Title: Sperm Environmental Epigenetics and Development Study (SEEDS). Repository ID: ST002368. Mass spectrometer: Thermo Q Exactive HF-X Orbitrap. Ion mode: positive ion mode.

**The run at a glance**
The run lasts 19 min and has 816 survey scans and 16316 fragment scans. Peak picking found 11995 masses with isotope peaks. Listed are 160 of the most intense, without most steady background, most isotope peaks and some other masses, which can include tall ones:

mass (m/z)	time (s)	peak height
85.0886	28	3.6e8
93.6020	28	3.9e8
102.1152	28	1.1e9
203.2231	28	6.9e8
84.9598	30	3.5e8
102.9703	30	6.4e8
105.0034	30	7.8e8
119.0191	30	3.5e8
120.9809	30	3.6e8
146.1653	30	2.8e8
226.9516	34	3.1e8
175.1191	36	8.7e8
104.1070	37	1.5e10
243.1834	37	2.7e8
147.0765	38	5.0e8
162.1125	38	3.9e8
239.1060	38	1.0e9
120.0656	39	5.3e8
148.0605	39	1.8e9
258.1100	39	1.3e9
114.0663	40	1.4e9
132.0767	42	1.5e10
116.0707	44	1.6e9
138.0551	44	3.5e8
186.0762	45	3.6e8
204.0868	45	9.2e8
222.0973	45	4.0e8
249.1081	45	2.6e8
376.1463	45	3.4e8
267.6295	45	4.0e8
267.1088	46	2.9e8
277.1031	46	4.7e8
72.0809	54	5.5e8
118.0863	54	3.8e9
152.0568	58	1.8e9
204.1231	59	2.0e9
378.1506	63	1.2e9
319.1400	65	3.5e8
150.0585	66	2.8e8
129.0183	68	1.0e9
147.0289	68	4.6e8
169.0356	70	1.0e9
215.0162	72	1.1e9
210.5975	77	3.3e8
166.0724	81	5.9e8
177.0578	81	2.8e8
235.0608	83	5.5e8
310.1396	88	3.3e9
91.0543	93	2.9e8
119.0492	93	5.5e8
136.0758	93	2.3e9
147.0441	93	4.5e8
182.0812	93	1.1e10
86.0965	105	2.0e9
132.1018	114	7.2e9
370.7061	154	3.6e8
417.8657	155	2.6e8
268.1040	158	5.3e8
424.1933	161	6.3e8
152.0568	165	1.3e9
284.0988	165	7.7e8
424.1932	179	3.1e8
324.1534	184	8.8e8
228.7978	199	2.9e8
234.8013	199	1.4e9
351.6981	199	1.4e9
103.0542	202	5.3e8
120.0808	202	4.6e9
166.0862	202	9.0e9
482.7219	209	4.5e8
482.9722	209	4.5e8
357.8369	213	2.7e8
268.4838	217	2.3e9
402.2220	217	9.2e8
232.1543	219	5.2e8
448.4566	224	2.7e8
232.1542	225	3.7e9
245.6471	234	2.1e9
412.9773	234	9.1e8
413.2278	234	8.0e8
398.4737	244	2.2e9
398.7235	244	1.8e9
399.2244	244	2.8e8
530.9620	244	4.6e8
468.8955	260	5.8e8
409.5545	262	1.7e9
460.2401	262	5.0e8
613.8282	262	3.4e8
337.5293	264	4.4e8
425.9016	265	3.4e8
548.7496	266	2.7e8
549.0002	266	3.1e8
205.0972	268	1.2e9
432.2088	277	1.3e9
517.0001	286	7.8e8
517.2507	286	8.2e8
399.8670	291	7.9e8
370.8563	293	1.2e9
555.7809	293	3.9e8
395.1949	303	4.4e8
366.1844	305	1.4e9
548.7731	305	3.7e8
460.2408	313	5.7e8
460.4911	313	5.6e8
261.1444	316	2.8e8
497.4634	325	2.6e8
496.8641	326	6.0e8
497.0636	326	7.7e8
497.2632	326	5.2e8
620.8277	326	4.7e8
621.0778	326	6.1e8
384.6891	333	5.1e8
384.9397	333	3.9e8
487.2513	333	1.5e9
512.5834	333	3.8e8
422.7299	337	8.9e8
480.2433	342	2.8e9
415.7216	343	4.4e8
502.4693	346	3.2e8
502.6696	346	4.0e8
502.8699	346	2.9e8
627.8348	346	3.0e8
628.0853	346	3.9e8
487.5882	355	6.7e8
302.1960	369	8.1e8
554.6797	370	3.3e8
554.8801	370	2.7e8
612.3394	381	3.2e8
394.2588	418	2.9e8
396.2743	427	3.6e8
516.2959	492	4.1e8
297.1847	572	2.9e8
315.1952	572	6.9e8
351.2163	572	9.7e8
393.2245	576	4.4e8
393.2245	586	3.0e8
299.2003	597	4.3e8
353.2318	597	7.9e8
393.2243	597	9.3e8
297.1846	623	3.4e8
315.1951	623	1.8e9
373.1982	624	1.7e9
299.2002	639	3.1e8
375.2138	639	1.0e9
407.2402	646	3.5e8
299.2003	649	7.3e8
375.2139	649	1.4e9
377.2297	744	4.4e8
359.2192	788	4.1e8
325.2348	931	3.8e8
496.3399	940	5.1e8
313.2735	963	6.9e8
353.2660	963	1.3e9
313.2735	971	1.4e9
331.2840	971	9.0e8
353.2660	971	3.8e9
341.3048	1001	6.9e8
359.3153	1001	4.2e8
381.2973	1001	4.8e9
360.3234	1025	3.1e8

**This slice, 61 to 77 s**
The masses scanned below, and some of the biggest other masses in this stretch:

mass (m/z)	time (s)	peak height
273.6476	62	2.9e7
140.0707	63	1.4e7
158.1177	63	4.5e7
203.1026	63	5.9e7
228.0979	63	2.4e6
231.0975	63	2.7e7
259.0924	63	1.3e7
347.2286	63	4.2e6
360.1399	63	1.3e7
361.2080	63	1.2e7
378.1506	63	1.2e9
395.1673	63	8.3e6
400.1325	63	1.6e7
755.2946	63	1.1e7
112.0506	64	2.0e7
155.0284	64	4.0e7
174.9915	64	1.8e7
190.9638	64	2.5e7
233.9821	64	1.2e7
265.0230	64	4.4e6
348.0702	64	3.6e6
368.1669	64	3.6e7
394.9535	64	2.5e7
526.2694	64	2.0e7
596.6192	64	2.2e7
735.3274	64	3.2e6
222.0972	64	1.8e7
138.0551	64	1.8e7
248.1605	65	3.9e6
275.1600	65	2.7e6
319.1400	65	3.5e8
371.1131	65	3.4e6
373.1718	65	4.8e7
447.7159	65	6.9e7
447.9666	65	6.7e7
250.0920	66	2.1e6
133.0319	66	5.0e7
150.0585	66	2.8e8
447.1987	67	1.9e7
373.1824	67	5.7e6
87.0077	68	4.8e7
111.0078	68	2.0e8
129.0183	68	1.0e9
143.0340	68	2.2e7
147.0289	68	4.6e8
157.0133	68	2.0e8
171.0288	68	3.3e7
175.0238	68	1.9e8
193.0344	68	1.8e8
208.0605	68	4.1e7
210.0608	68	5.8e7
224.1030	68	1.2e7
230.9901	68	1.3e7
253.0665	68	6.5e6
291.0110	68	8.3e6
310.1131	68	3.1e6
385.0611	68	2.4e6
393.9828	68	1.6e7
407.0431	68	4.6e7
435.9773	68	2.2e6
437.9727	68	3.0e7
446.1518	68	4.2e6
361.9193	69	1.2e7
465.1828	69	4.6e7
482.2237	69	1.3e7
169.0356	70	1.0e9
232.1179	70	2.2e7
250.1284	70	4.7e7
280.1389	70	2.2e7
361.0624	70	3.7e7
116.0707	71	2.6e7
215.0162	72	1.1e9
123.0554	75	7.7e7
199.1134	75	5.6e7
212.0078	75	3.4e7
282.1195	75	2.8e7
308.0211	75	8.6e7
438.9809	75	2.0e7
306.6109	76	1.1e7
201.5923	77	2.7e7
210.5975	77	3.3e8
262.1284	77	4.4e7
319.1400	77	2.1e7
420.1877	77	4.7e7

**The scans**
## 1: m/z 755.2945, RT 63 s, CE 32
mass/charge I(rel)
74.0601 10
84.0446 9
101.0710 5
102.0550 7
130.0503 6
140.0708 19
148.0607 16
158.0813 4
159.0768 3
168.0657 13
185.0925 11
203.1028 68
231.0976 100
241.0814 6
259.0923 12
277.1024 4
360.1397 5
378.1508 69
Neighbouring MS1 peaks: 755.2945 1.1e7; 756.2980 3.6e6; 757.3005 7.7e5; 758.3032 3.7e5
C28H47N6O18+; most likely C14H23N3O9 as [2M+H]+. No structure assigned. This ion alone may not settle the call. Estimated probability 0.77.
Peak assignments: m/z 378.1508 C14H24N3O9+ | m/z 259.0923 C10H15N2O6+ | m/z 241.0814 C10H13N2O5+ | m/z 231.0976 C9H15N2O5+ | m/z 203.1028 C8H15N2O4+ | m/z 185.0925 C8H13N2O3+ | m/z 168.0657 C8H10NO3+ | m/z 148.0607 C5H10NO4+ | m/z 140.0708 C7H10NO2+ | m/z 130.0503 C5H8NO3+ | m/z 102.0550 C4H8NO2+ | m/z 101.0710 C4H9N2O+ | m/z 84.0446 C4H6NO+ | m/z 74.0601 C3H8NO+

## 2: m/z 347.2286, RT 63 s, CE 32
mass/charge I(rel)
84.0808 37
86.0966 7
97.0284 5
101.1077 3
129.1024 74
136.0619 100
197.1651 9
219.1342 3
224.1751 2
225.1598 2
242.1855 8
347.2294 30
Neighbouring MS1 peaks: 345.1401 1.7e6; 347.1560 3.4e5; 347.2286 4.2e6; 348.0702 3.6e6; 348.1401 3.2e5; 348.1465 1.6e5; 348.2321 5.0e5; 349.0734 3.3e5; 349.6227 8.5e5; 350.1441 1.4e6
The ion is C15H31N4O5+. Estimated probability 0.95. Likely class: Polypeptides.
Peak assignments: m/z 347.2294 C15H31N4O5+ precursor | m/z 242.1855 C12H24N3O2+ | m/z 197.1651 C11H21N2O+ | m/z 129.1024 C6H13N2O+ | m/z 97.0284 C5H5O2+ | m/z 86.0966 C5H12N+ | m/z 84.0808 C5H10N+

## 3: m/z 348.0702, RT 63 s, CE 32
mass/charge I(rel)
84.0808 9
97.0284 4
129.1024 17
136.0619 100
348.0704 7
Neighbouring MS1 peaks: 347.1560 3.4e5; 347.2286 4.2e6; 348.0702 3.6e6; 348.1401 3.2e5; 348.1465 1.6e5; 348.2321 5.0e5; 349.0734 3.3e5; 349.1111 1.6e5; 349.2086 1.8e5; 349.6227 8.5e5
[M+H]+ of C10H14N5O7P, probably adenosine 5'-monophosphate, Nc1ncnc2c1ncn2C1OC(COP(=O)(O)O)C(O)C1O. Estimated probability 0.79.
Candidates for C10H14N5O7P [M+H]+, with the chance of each: 0.79 adenosine 5'-monophosphate, Nc1ncnc2c1ncn2C1OC(COP(=O)(O)O)C(O)C1O | 0.21 something else
Peak assignments: m/z 348.0704 C10H15N5O7P+ precursor | m/z 136.0619 C5H6N5+ protonated adenine | m/z 129.1024 C6H13N2O+ | m/z 97.0284 C5H5O2+ | m/z 84.0808 C5H10N+

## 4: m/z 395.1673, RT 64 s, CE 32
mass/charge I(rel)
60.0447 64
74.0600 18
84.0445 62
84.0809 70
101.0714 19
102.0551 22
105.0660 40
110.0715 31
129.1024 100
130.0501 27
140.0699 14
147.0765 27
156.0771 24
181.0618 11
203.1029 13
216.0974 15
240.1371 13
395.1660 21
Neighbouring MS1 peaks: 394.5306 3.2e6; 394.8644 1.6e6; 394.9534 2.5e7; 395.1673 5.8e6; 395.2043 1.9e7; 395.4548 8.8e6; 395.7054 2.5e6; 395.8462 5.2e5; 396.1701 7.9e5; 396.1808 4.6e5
C16H23N6O6+; most likely C16H22N6O6 as [M+H]+. No structure assigned. Estimated probability 0.86. The spectrum may be mixed.
Candidates for C16H22N6O6 [M+H]+, with the chance of each: 0.20 NC(=O)CCC(NC(=O)C(Cc1cnc[nH]1)NC(=O)C1CCC(=O)N1)C(=O)O (in silico) | 0.80 something else
Peak assignments: m/z 395.1660 C16H23N6O6+ precursor | m/z 240.1371 C14H16N4+• | m/z 216.0974 C8H14N3O4+ | m/z 203.1029 C8H15N2O4+ | m/z 181.0618 C8H9N2O3+ | m/z 156.0771 C6H10N3O2+ | m/z 147.0765 C5H11N2O3+ | m/z 140.0699 C7H10NO2+ | m/z 130.0501 C5H8NO3+ | m/z 129.1024 C6H13N2O+ | m/z 110.0715 C5H8N3+ | m/z 105.0660 C3H9N2O2+ | m/z 102.0551 C4H8NO2+ | m/z 101.0714 C4H9N2O+ | m/z 84.0809 C5H10N+ | m/z 84.0445 C4H6NO+ | m/z 74.0600 C3H8NO+ | m/z 60.0447 C2H6NO+

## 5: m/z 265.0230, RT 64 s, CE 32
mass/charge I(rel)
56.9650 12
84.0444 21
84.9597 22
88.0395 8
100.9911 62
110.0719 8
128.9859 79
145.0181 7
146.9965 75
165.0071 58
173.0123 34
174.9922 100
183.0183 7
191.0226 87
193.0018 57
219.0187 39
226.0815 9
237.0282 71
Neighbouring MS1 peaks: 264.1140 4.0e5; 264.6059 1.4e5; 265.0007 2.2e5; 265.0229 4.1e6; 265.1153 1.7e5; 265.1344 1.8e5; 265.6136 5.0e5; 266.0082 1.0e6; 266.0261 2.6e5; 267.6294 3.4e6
Likely calcium adduct ion: CaC7H13O8+. Estimated probability 0.89.

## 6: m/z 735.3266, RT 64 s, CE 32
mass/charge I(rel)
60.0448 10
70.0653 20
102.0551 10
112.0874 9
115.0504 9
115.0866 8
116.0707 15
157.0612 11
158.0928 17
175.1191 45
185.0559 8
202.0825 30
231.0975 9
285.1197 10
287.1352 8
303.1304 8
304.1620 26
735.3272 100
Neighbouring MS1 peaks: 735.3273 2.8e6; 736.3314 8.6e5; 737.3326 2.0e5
Formula candidates: C27H47N10O14+ 0.27. Small ions: 158.0928 C6H12N3O2+, 157.0612 C6H9N2O3+, 116.0707 C5H10NO2+, 115.0866 C5H11N2O+, 115.0504 C4H7N2O2+, 112.0874 C5H10N3+, 102.0551 C4H8NO2+, 70.0653 C4H8N+, 60.0448 C2H6NO+. Possible markers: 70.0653 (proline immonium).

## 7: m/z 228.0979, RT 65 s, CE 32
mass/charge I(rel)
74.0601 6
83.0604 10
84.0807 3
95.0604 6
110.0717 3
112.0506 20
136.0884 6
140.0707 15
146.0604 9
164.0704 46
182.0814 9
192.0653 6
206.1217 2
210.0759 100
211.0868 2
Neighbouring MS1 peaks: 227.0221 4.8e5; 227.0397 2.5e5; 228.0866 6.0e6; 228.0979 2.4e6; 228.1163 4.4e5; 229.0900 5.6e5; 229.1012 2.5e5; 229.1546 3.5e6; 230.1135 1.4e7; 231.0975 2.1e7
The ion is C9H14N3O4+. A better scan would help confirm this. The spectrum may be mixed.

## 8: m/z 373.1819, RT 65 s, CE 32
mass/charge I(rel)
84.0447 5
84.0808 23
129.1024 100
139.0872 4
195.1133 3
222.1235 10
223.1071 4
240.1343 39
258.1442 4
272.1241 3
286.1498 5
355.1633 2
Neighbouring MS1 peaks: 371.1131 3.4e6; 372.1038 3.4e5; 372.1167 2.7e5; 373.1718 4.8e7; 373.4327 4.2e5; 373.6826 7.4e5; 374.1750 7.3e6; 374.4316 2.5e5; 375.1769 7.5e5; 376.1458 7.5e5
Formula candidates: C14H25N6O6+ 0.09. Small ions: 129.1024 C6H13N2O+, 84.0808 C5H10N+, 84.0447 C4H6NO+. Possible markers: 84.0808 (lysine or pipecolate immonium). The spectrum may be mixed.

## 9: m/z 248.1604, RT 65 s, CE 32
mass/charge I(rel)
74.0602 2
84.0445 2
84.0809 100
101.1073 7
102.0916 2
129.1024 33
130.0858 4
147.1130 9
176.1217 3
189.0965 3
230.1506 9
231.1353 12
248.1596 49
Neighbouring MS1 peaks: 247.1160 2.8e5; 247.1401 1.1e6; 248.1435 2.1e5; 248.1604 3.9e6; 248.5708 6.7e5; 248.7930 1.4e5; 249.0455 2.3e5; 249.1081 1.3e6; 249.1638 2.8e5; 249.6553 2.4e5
Level 3: related to the [M+H]+ ion of Lysyl-serine, NCCCCC(N)C(=O)NC(CO)C(=O)O, with +CH2 (+14.0157 Da). Ion C10H22N3O4+, neutral C10H21N3O4. Most simply one more CH2 (methylated form or homolog), position undetermined.
Peak assignments: m/z 248.1596 C10H22N3O4+ precursor | m/z 230.1506 C10H20N3O3+ (H2O lost) | m/z 147.1130 C6H15N2O2+ | m/z 130.0858 C6H12NO2+ | m/z 129.1024 C6H13N2O+ | m/z 102.0916 C5H12NO+ | m/z 101.1073 C5H13N2+ | m/z 84.0809 C5H10N+

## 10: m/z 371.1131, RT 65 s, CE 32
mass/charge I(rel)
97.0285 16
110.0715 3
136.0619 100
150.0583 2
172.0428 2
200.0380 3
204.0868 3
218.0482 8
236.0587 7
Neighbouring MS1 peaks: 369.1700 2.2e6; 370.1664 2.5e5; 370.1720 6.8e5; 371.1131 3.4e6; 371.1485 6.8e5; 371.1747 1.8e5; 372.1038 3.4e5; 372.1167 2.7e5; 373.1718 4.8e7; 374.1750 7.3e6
[M+H]+ of C13H18N6O5S, probably s-adenosyl-l-cysteine, Nc1ncnc2c1ncn2C1OC(CSCC(N)C(=O)O)C(O)C1O. Estimated probability 0.72. Likely class: 5'-deoxyribonucleosides.
Candidates for C13H18N6O5S [M+H]+, with the chance of each: 0.72 s-adenosyl-l-cysteine, Nc1ncnc2c1ncn2C1OC(CSCC(N)C(=O)O)C(O)C1O | 0.28 something else
Peak assignments: m/z 236.0587 C8H14NO5S+ (piece *C1OC(CSCC(N)C(=O)O)C(O)C1O) | m/z 218.0482 C8H12NO4S+ | m/z 136.0619 C5H6N5+ protonated adenine | m/z 97.0285 C5H5O2+

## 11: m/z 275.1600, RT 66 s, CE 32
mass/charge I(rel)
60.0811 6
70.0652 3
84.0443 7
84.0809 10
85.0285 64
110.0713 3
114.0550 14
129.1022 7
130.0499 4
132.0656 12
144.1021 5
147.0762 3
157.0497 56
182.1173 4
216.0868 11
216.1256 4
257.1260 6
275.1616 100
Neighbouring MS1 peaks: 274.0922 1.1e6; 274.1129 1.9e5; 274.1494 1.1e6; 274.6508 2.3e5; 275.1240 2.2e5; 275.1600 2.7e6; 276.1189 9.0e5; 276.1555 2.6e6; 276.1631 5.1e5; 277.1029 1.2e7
C12H23N2O5+; most likely C12H22N2O5 as [M+H]+. No structure assigned. Estimated probability 0.86.
Candidates for C12H22N2O5 [M+H]+, with the chance of each: 0.20 CC(=O)NCCC(=O)OC(CC(=O)[O-])C[N+](C)(C)C (in silico) | 0.80 something else
Peak assignments: m/z 275.1616 C12H23N2O5+ precursor | m/z 216.0868 C9H14NO5+ (C3H9N lost) | m/z 182.1173 C10H16NO2+ (C2H7NO3 lost) | m/z 157.0497 C7H9O4+ | m/z 147.0762 C5H11N2O3+ | m/z 144.1021 C7H14NO2+ | m/z 132.0656 C5H10NO3+ | m/z 130.0499 C5H8NO3+ | m/z 129.1022 C6H13N2O+ | m/z 114.0550 C5H8NO2+ | m/z 85.0285 C4H5O2+ | m/z 84.0809 C5H10N+ | m/z 84.0443 C4H6NO+ | m/z 70.0652 C4H8N+ | m/z 60.0811 C3H10N+

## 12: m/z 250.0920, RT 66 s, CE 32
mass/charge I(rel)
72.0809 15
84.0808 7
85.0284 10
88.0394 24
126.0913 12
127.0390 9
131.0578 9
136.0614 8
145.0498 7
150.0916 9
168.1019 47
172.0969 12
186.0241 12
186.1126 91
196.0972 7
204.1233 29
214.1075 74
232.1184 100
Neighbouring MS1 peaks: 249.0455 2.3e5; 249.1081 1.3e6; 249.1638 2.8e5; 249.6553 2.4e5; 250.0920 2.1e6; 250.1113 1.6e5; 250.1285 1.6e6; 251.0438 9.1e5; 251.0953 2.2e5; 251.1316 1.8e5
Small ions: 172.0969 C8H14NO3+, 145.0498 C6H9O4+, 127.0390 C6H7O3+, 88.0394 C3H6NO2+, 85.0284 C4H5O2+, 84.0808 C5H10N+, 72.0809 C4H10N+. The spectrum may be mixed.

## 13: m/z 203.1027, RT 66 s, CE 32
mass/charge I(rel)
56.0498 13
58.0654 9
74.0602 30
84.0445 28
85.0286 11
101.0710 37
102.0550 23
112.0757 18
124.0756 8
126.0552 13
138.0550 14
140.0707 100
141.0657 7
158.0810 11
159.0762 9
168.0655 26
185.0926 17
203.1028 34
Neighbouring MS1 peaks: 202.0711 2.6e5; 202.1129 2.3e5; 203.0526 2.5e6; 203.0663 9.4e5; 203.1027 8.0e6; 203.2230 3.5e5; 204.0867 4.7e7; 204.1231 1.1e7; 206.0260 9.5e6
Ion formula probably C8H15N2O4+. Estimated probability 0.87.
Peak assignments: m/z 203.1028 C8H15N2O4+ precursor | m/z 185.0926 C8H13N2O3+ (H2O lost) | m/z 168.0655 C8H10NO3+ (H2O + NH3 lost) | m/z 159.0762 C6H11N2O3+ (C2H4O lost) | m/z 158.0810 C7H12NO3+ (CH3NO lost) | m/z 141.0657 C6H9N2O2+ (C2H6O2 lost) | m/z 140.0707 C7H10NO2+ (CH5NO2 lost) | m/z 138.0550 C7H8NO2+ | m/z 126.0552 C6H8NO2+ (C2H7NO2 lost) | m/z 124.0756 C7H10NO+ (CH5NO3 lost) | m/z 112.0757 C6H10NO+ (C2H5NO3 lost) | m/z 102.0550 C4H8NO2+ | m/z 101.0710 C4H9N2O+ | m/z 85.0286 C4H5O2+ | m/z 84.0445 C4H6NO+ | m/z 74.0602 C3H8NO+ | m/z 58.0654 C3H8N+ | m/z 56.0498 C3H6N+

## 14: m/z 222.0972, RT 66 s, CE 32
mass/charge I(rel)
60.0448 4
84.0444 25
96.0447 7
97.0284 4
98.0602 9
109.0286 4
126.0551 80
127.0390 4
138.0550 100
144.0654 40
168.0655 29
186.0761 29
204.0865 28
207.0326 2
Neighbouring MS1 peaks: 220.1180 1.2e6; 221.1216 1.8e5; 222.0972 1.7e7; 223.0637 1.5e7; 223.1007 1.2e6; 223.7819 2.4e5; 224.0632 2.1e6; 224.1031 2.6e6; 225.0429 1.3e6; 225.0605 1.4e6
Putatively N-acetylglucosamine (C8H15NO6, [M+H]+): CC(O)=NC1C(O)OC(CO)C(O)C1O Could also be N-Acetyl-D-Mannosamine (CC(O)=NC(C=O)C(O)C(O)C(O)CO).
Peak assignments: m/z 204.0865 C8H14NO5+ (H2O lost) | m/z 186.0761 C8H12NO4+ (2 H2O lost) | m/z 168.0655 C8H10NO3+ (3 H2O lost) | m/z 144.0654 C6H10NO3+ (C2H6O3 lost) | m/z 138.0550 C7H8NO2+ | m/z 127.0390 C6H7O3+ | m/z 126.0551 C6H8NO2+ | m/z 109.0286 C6H5O2+ | m/z 98.0602 C5H8NO+ | m/z 97.0284 C5H5O2+ | m/z 96.0447 C5H6NO+ | m/z 84.0444 C4H6NO+ | m/z 60.0448 C2H6NO+

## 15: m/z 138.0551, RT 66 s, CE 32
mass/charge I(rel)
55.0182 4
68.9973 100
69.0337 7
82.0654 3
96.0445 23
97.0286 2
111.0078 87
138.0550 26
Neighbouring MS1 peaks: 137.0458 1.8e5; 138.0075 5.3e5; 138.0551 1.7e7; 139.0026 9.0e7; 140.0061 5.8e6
Ion formula probably C7H8NO2+. Possibly formed in the source. Estimated probability 0.84.
Peak assignments: m/z 138.0550 C7H8NO2+ precursor | m/z 96.0445 C5H6NO+ (C2H2O lost) | m/z 69.0337 C4H5O+ (C3H3NO lost) | m/z 68.9973 C3HO2+ (C4H7N lost) | m/z 55.0182 C3H3O+ (C4H5NO lost)

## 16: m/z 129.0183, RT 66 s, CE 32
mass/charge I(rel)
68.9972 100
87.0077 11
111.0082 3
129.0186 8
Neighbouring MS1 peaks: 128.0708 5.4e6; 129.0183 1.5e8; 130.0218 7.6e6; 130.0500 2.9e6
The ion is C5H5O4+. Estimated probability 0.99.
Candidates for C5H4O4 [M+H]+, with the chance of each: 0.08 4,5-dihydroxypyran-2-one, O=c1cc(O)c(O)co1 | 0.04 2-methylidene-1,3-dioxane-4,6-dione, C=C1OC(=O)CC(=O)O1 | 0.04 O=C1C=C(O)OC(=O)C1 (in silico) | 0.03 1,4-dioxepine-5,7-dione, O=C1CC(=O)OC=CO1 | 0.81 something else
Peak assignments: m/z 129.0186 C5H5O4+ precursor | m/z 87.0077 C3H3O3+ (C2H2O lost) | m/z 68.9972 C3HO2+ (C2H4O2 lost)

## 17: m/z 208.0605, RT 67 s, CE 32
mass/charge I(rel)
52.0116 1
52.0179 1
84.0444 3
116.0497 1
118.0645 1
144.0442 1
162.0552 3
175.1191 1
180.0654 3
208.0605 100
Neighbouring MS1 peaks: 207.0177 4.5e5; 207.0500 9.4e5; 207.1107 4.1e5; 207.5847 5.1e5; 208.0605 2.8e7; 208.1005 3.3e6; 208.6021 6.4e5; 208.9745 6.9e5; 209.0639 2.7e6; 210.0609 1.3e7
C10H10NO4+; most likely C10H9NO4 as [M+H]+. No structure assigned. Estimated probability 0.76.
Candidates for C10H9NO4 [M+H]+, with the chance of each: 0.34 5-(3-carboxyprop-1-enyl)pyridine-2-carboxylic acid, O=C(O)CC=Cc1ccc(C(=O)O)nc1 | 0.66 something else
Peak assignments: m/z 208.0605 C10H10NO4+ precursor | m/z 180.0654 C9H10NO3+ (CO lost) | m/z 162.0552 C9H8NO2+ (CH2O2 lost) | m/z 144.0442 C9H6NO+ (CH2O2 + H2O lost) | m/z 118.0645 C8H8N+ (C2H2O4 lost) | m/z 116.0497 C8H6N+ (C2H4O4 lost) | m/z 84.0444 C4H6NO+ | m/z 52.0179 C3H2N+

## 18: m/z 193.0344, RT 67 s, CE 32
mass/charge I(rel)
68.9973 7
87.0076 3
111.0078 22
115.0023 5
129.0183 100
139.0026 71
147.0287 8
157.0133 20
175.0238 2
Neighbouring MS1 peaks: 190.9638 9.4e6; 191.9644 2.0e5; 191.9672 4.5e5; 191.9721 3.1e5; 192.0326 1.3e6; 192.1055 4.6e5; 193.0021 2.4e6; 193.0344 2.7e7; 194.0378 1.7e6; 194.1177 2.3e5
[M+H]+, C6H8O7, O=C(O)CC(O)(CC(=O)O)C(=O)O, Citric acid [level 2] Stereochemistry is not determined.
Peak assignments: m/z 157.0133 C6H5O5+ (2 H2O lost) | m/z 147.0287 C5H7O5+ (CH2O2 lost) | m/z 129.0183 C5H5O4+ (CH2O2 + H2O lost) | m/z 115.0023 C4H3O4+ (C2H6O3 lost) | m/z 111.0078 C5H3O3+ | m/z 87.0076 C3H3O3+ | m/z 68.9973 C3HO2+

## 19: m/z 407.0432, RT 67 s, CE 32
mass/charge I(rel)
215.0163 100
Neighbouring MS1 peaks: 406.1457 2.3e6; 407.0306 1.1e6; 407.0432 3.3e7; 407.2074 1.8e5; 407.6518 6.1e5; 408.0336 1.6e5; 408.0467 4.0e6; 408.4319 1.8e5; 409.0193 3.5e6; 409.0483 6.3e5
Elutes with scan 18, and together they fit one molecule, C6H8O7, as [M+H]+ there and [2M+Na]+ here. [2M+Na]+ of C6H8O7; best candidate, uncertain: Citric acid, O=C(O)CC(O)(CC(=O)O)C(=O)O. This ion alone may not settle the call. Estimated probability 0.53.
Peak assignments: m/z 215.0163 C6H8NaO7+

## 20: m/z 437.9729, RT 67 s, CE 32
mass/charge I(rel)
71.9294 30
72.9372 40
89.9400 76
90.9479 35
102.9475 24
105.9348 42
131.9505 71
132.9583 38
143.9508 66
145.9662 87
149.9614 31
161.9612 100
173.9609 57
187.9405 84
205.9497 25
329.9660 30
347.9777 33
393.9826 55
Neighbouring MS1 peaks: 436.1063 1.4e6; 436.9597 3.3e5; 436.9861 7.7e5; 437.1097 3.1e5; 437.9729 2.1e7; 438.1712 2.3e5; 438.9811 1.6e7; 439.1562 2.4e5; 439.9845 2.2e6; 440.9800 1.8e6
Reads as inorganic or metal-containing ion. Estimated probability 0.80.

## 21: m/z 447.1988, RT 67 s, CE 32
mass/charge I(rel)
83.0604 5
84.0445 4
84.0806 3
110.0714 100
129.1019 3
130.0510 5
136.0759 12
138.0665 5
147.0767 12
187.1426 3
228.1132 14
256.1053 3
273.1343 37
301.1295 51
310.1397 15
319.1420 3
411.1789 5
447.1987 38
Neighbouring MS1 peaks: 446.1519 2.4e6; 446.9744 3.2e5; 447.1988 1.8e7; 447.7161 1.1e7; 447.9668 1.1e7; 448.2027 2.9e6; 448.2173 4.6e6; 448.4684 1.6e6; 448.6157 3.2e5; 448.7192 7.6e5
Likely NC(=O)CCC(NC(=O)C(Cc1ccc(O)cc1)NC(=O)C(N)Cc1cnc[nH]1)C(=O)O or a close isomer (C20H26N6O6, [M+H]+). Estimated probability 0.74.
Peak assignments: m/z 447.1987 C20H27N6O6+ precursor | m/z 411.1789 C20H23N6O4+ (2 H2O lost) | m/z 310.1397 C14H20N3O5+ | m/z 301.1295 C15H17N4O3+ | m/z 228.1132 C13H14N3O+ | m/z 147.0767 C5H11N2O3+ | m/z 138.0665 C6H8N3O+ | m/z 136.0759 C8H10NO+ | m/z 130.0510 C5H8NO3+ | m/z 110.0714 C5H8N3+ | m/z 84.0445 C4H6NO+ | m/z 83.0604 C4H7N2+

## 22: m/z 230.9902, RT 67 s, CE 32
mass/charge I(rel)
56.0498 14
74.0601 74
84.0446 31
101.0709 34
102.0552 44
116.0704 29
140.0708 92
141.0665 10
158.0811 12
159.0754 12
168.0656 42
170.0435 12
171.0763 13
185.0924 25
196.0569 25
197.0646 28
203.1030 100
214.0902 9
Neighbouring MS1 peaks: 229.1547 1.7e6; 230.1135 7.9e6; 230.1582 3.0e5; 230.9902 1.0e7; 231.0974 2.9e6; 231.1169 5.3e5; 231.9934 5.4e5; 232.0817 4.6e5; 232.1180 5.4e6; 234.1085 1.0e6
Appears at about the same time as scan 18, and the two masses fit one molecule, C6H8O7, as [M+H]+ there and [M+K]+ here. So this ion is probably C6H8KO7+.

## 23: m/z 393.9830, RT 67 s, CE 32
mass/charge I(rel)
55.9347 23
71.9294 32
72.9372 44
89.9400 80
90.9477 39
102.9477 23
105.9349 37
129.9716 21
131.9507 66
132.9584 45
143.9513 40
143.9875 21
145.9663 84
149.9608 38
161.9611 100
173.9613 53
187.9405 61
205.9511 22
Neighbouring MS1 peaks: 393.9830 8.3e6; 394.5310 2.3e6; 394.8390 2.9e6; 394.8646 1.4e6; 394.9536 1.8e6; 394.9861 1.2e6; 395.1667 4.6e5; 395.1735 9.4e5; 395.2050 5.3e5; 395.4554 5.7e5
Reads as inorganic or metal-containing ion. Estimated probability 0.80.

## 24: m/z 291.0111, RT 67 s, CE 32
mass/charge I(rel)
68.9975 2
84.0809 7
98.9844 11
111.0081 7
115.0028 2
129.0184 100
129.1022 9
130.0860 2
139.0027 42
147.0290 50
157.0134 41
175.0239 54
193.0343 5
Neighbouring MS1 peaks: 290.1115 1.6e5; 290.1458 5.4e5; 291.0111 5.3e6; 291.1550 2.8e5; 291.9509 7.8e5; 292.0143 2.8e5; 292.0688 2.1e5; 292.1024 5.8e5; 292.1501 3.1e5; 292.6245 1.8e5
C6H12O11P+; most likely C6H11O11P as [M+H]+. No structure assigned. Estimated probability 0.80.
Peak assignments: m/z 193.0343 C6H9O7+ (H3PO4 lost) | m/z 157.0134 C6H5O5+ | m/z 147.0290 C5H7O5+ | m/z 129.0184 C5H5O4+ | m/z 111.0081 C5H3O3+ | m/z 98.9844 H4O4P+

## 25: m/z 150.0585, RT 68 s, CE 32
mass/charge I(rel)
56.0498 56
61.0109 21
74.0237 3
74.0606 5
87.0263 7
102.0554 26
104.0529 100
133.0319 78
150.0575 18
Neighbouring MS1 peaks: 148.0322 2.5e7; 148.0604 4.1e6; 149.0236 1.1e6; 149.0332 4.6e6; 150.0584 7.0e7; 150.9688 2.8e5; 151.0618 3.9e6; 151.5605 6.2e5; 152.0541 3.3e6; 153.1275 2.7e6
Methionine, C5H11NO2S, [M+H]+, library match (level 2). SMILES CSCCC(N)C(=O)O Isomers are not excluded.
Peak assignments: m/z 150.0575 C5H12NO2S+ precursor | m/z 133.0319 C5H9O2S+ (NH3 lost) | m/z 104.0529 C4H10NS+ (CH2O2 lost) | m/z 102.0554 C4H8NO2+ (CH4S lost) | m/z 87.0263 C4H7S+ (CH5NO2 lost) | m/z 74.0606 C3H8NO+ (C2H4OS lost) | m/z 74.0237 C2H4NO2+ (C3H8S lost) | m/z 61.0109 C2H5S+ (C3H7NO2 lost) | m/z 56.0498 C3H6N+ (C2H6O2S lost)

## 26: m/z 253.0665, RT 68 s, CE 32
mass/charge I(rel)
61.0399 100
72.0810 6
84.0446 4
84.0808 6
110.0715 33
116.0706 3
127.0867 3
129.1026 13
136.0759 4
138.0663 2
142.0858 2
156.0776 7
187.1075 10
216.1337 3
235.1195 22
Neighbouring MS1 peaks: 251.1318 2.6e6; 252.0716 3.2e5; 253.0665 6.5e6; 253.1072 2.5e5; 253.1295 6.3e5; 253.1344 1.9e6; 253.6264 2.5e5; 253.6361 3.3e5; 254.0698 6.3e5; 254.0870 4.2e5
Ion formula probably C7H13N2O8+. Estimated probability 0.56.
Peak assignments: m/z 84.0808 C5H10N+ | m/z 84.0446 C4H6NO+ | m/z 72.0810 C4H10N+

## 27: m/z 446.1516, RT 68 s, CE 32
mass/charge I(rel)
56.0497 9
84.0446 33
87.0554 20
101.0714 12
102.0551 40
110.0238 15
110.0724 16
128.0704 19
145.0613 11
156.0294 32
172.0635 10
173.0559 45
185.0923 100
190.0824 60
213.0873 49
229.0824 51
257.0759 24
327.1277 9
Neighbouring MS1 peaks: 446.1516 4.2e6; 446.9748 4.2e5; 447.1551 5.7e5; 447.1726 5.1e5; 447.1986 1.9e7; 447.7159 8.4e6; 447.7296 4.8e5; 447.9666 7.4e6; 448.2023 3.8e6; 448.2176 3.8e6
Formula candidates: C16H24N5O10+ 0.81. If right, neutral C16H23N5O10, [M+H]+. Under C16H24N5O10+: assigned ions: 229.0824 C9H13N2O5+, 213.0873 C9H13N2O4+, 190.0824 C6H12N3O4+, 185.0923 C8H13N2O3+, 173.0559 C6H9N2O4+, 156.0294 C6H6NO4+, 145.0613 C5H9N2O3+, 128.0704 C6H10NO2+, 110.0238 C5H4NO2+, 102.0551 C4H8NO2+, 101.0714 C4H9N2O+, 87.0554 C3H7N2O+, 84.0446 C4H6NO+, 56.0497 C3H6N+.

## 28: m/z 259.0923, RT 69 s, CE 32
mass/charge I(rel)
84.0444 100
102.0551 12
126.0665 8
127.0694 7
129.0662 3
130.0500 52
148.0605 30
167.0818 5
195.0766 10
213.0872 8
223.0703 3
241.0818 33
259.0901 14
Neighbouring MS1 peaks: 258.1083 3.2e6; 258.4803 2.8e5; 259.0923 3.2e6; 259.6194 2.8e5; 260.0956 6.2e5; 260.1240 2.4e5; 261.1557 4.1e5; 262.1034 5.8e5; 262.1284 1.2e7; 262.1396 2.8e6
Elutes with scan 1, which has this ion among its fragments, so it may be a piece formed before the scan. From this scan alone: The ion is C10H15N2O6+. Estimated probability 1.00.
Peak assignments: m/z 259.0901 C10H15N2O6+ precursor | m/z 241.0818 C10H13N2O5+ (H2O lost) | m/z 213.0872 C9H13N2O4+ (CH2O2 lost) | m/z 195.0766 C9H11N2O3+ (CH2O2 + H2O lost) | m/z 167.0818 C8H11N2O2+ (C2H4O4 lost) | m/z 148.0605 C5H10NO4+ | m/z 130.0500 C5H8NO3+ | m/z 102.0551 C4H8NO2+ | m/z 84.0444 C4H6NO+

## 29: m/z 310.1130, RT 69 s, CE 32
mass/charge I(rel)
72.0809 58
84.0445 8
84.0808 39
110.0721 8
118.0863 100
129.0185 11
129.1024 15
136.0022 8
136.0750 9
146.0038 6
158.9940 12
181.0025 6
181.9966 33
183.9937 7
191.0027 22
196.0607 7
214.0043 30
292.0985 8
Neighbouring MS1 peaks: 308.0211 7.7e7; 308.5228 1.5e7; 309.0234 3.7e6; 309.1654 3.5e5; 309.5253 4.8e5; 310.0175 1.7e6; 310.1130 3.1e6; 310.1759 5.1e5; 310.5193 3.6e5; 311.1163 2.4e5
C11H20NO9+; most likely C11H19NO9 as [M+H]+. No structure assigned. Estimated probability 0.80.
Candidates for C11H19NO9 [M+H]+, with the chance of each: 0.09 CC(C)C(NC(=O)C(O)C(O)C(O)C(O)C(=O)O)C(=O)O (in silico) | 0.05 CC(C)C(N)C(=O)OC(C(=O)O)C(O)C(O)C(O)C(=O)O (in silico) | 0.86 something else
Peak assignments: m/z 196.0607 C9H10NO4+ | m/z 136.0750 C8H10NO+ | m/z 129.0185 C5H5O4+ | m/z 118.0863 C5H12NO2+ | m/z 84.0808 C5H10N+ | m/z 84.0445 C4H6NO+ | m/z 72.0809 C4H10N+

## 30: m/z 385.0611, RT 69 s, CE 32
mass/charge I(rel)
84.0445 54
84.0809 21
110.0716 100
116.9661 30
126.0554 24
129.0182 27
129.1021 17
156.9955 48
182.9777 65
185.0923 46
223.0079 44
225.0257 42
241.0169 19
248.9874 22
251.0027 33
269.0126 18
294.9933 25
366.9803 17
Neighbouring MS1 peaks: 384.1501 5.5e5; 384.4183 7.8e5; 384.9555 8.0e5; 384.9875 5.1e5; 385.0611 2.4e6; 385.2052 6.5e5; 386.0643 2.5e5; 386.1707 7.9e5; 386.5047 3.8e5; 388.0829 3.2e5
Appears at about the same time as scan 18, and the two masses fit one molecule, C6H8O7, as [M+H]+ there and [2M+H]+ here. Without that clue: Mass differences fit C6H10O5 to 223.0079. Small ions: 129.1021 C6H13N2O+, 126.0554 C6H8NO2+, 110.0716 C5H8N3+, 84.0809 C5H10N+, 84.0445 C4H6NO+. Possible markers: 110.0716 (histidine immonium), 84.0809 (lysine or pipecolate immonium), 84.0445 (glutamate or glutamine fragment). The spectrum may be mixed.

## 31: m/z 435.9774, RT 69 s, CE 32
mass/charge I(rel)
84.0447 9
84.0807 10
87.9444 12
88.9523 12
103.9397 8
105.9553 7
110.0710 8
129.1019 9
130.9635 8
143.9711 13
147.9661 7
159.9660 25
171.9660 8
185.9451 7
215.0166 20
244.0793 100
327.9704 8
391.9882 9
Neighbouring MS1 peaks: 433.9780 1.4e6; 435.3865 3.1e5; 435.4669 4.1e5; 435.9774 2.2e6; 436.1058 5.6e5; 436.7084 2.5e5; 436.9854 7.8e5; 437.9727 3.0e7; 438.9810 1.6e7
Reads as inorganic or metal-containing ion. Estimated probability 0.80.

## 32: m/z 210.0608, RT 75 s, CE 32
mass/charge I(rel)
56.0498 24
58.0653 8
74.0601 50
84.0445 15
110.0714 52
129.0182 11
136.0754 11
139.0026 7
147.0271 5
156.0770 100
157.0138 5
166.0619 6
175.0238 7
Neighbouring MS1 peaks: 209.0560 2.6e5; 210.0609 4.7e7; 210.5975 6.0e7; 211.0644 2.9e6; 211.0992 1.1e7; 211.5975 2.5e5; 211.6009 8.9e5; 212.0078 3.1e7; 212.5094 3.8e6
Comes out with scan 18, and the two masses fit one molecule, C6H8O7, as [M+H]+ there and [M+NH4]+ here. That would make the ion C6H12NO7+.

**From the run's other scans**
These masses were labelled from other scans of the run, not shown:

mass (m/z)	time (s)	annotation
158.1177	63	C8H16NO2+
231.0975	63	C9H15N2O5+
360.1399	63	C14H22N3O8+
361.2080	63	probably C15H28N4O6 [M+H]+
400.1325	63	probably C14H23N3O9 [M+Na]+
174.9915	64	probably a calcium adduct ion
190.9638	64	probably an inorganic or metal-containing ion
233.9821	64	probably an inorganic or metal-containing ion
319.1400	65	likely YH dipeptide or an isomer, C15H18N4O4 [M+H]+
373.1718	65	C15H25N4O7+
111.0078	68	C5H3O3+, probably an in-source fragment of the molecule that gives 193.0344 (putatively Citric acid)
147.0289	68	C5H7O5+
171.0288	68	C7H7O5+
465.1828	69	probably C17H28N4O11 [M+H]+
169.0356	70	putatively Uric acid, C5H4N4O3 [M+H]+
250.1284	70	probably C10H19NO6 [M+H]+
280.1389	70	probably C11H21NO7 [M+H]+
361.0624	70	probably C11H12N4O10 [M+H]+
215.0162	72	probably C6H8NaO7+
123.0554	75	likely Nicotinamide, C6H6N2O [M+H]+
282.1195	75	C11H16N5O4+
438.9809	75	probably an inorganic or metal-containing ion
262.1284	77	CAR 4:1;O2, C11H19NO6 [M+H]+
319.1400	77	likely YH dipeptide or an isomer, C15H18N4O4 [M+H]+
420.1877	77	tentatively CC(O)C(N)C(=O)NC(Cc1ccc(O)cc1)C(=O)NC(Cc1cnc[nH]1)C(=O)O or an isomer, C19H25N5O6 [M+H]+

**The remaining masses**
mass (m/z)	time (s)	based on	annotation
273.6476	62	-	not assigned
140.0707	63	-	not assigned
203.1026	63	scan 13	tentatively C8H15N2O4+
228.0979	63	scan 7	probably C9H14N3O4+ (the spectrum may be mixed)
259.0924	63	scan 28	C10H15N2O6+
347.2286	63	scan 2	C15H31N4O5+
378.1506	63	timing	probably [M+H]+ of the molecule that gives 400.1325 (C14H23N3O9)
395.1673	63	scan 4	probably C16H22N6O6 [M+H]+ (the spectrum may be mixed)
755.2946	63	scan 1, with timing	probably [2M+H]+ of the molecule that gives 400.1325 (C14H23N3O9)
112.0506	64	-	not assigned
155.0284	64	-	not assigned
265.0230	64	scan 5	probably a calcium adduct ion
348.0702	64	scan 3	likely adenosine 5'-monophosphate, C10H14N5O7P [M+H]+
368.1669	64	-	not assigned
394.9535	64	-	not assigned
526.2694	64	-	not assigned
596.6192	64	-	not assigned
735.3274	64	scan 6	not assigned
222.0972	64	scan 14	putatively N-acetylglucosamine or an isomer, C8H15NO6 [M+H]+
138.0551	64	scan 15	tentatively C7H8NO2+
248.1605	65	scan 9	probably C10H21N3O4 [M+H]+
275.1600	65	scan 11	probably C12H22N2O5 [M+H]+
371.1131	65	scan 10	likely s-adenosyl-l-cysteine, C13H18N6O5S [M+H]+
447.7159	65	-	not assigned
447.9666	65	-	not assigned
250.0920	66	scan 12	not assigned
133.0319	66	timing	probably [M+H-NH3]+ of the molecule that gives 150.0585 (putatively Methionine)
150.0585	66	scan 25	putatively Methionine, C5H11NO2S [M+H]+
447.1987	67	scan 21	likely NC(=O)CCC(NC(=O)C(Cc1ccc(O)cc1)NC(=O)C(N)Cc1cnc[nH]1)C(=O)O or an isomer, C20H26N6O6 [M+H]+
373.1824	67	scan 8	not assigned
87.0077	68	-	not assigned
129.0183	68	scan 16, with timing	probably [M+H-H2O]+ of the molecule that gives 147.0289 (C5H6O5)
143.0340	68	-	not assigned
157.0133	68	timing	probably [M+H-2H2O]+ of the molecule that gives 193.0344 (putatively Citric acid)
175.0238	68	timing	probably [M+H-H2O]+ of the molecule that gives 193.0344 (putatively Citric acid)
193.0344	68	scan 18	putatively Citric acid, C6H8O7 [M+H]+
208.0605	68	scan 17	probably C10H9NO4 [M+H]+
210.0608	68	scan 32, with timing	probably [M+NH4]+ of the molecule that gives 193.0344 (putatively Citric acid)
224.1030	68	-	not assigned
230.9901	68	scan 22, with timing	probably [M+K]+ of the molecule that gives 193.0344 (putatively Citric acid)
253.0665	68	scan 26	tentatively C7H13N2O8+
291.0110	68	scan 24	probably C6H11O11P [M+H]+
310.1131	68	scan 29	probably C11H19NO9 [M+H]+
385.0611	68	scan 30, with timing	probably [2M+H]+ of the molecule that gives 193.0344 (putatively Citric acid)
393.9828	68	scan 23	probably an inorganic or metal-containing ion
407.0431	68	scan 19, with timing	probably [2M+Na]+ of the molecule that gives 193.0344 (putatively Citric acid)
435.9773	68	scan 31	probably an inorganic or metal-containing ion
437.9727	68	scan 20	probably an inorganic or metal-containing ion
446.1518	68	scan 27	not assigned
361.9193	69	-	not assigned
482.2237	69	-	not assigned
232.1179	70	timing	probably [M+H-H2O]+ of the molecule that gives 250.1284 (C10H19NO6)
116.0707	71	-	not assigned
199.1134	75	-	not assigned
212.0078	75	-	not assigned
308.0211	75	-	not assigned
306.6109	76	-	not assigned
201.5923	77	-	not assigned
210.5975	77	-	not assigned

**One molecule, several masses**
- At 63 s, 3 masses probably come from one molecule, C14H23N3O9: 400.1325 [M+Na]+, 378.1506 [M+H]+ and 755.2946 [2M+H]+.
- At 66 s, 2 masses probably come from one molecule, putatively Methionine (C5H11NO2S): 150.0585 [M+H]+ and 133.0319 [M+H-NH3]+.
- At 68 s, 8 masses probably come from one molecule, putatively Citric acid (C6H8O7): 193.0344 [M+H]+, 210.0608 [M+NH4]+, 230.9901 [M+K]+, 175.0238 [M+H-H2O]+, 157.0133 [M+H-2H2O]+, 385.0611 [2M+H]+, 407.0431 [2M+Na]+ and 111.0078 fragment.
- At 68 s, 2 masses probably come from one molecule, C5H6O5: 147.0289 [M+H]+ and 129.0183 [M+H-H2O]+.
- At 70 s, 2 masses probably come from one molecule, C10H19NO6: 250.1284 [M+H]+ and 232.1179 [M+H-H2O]+.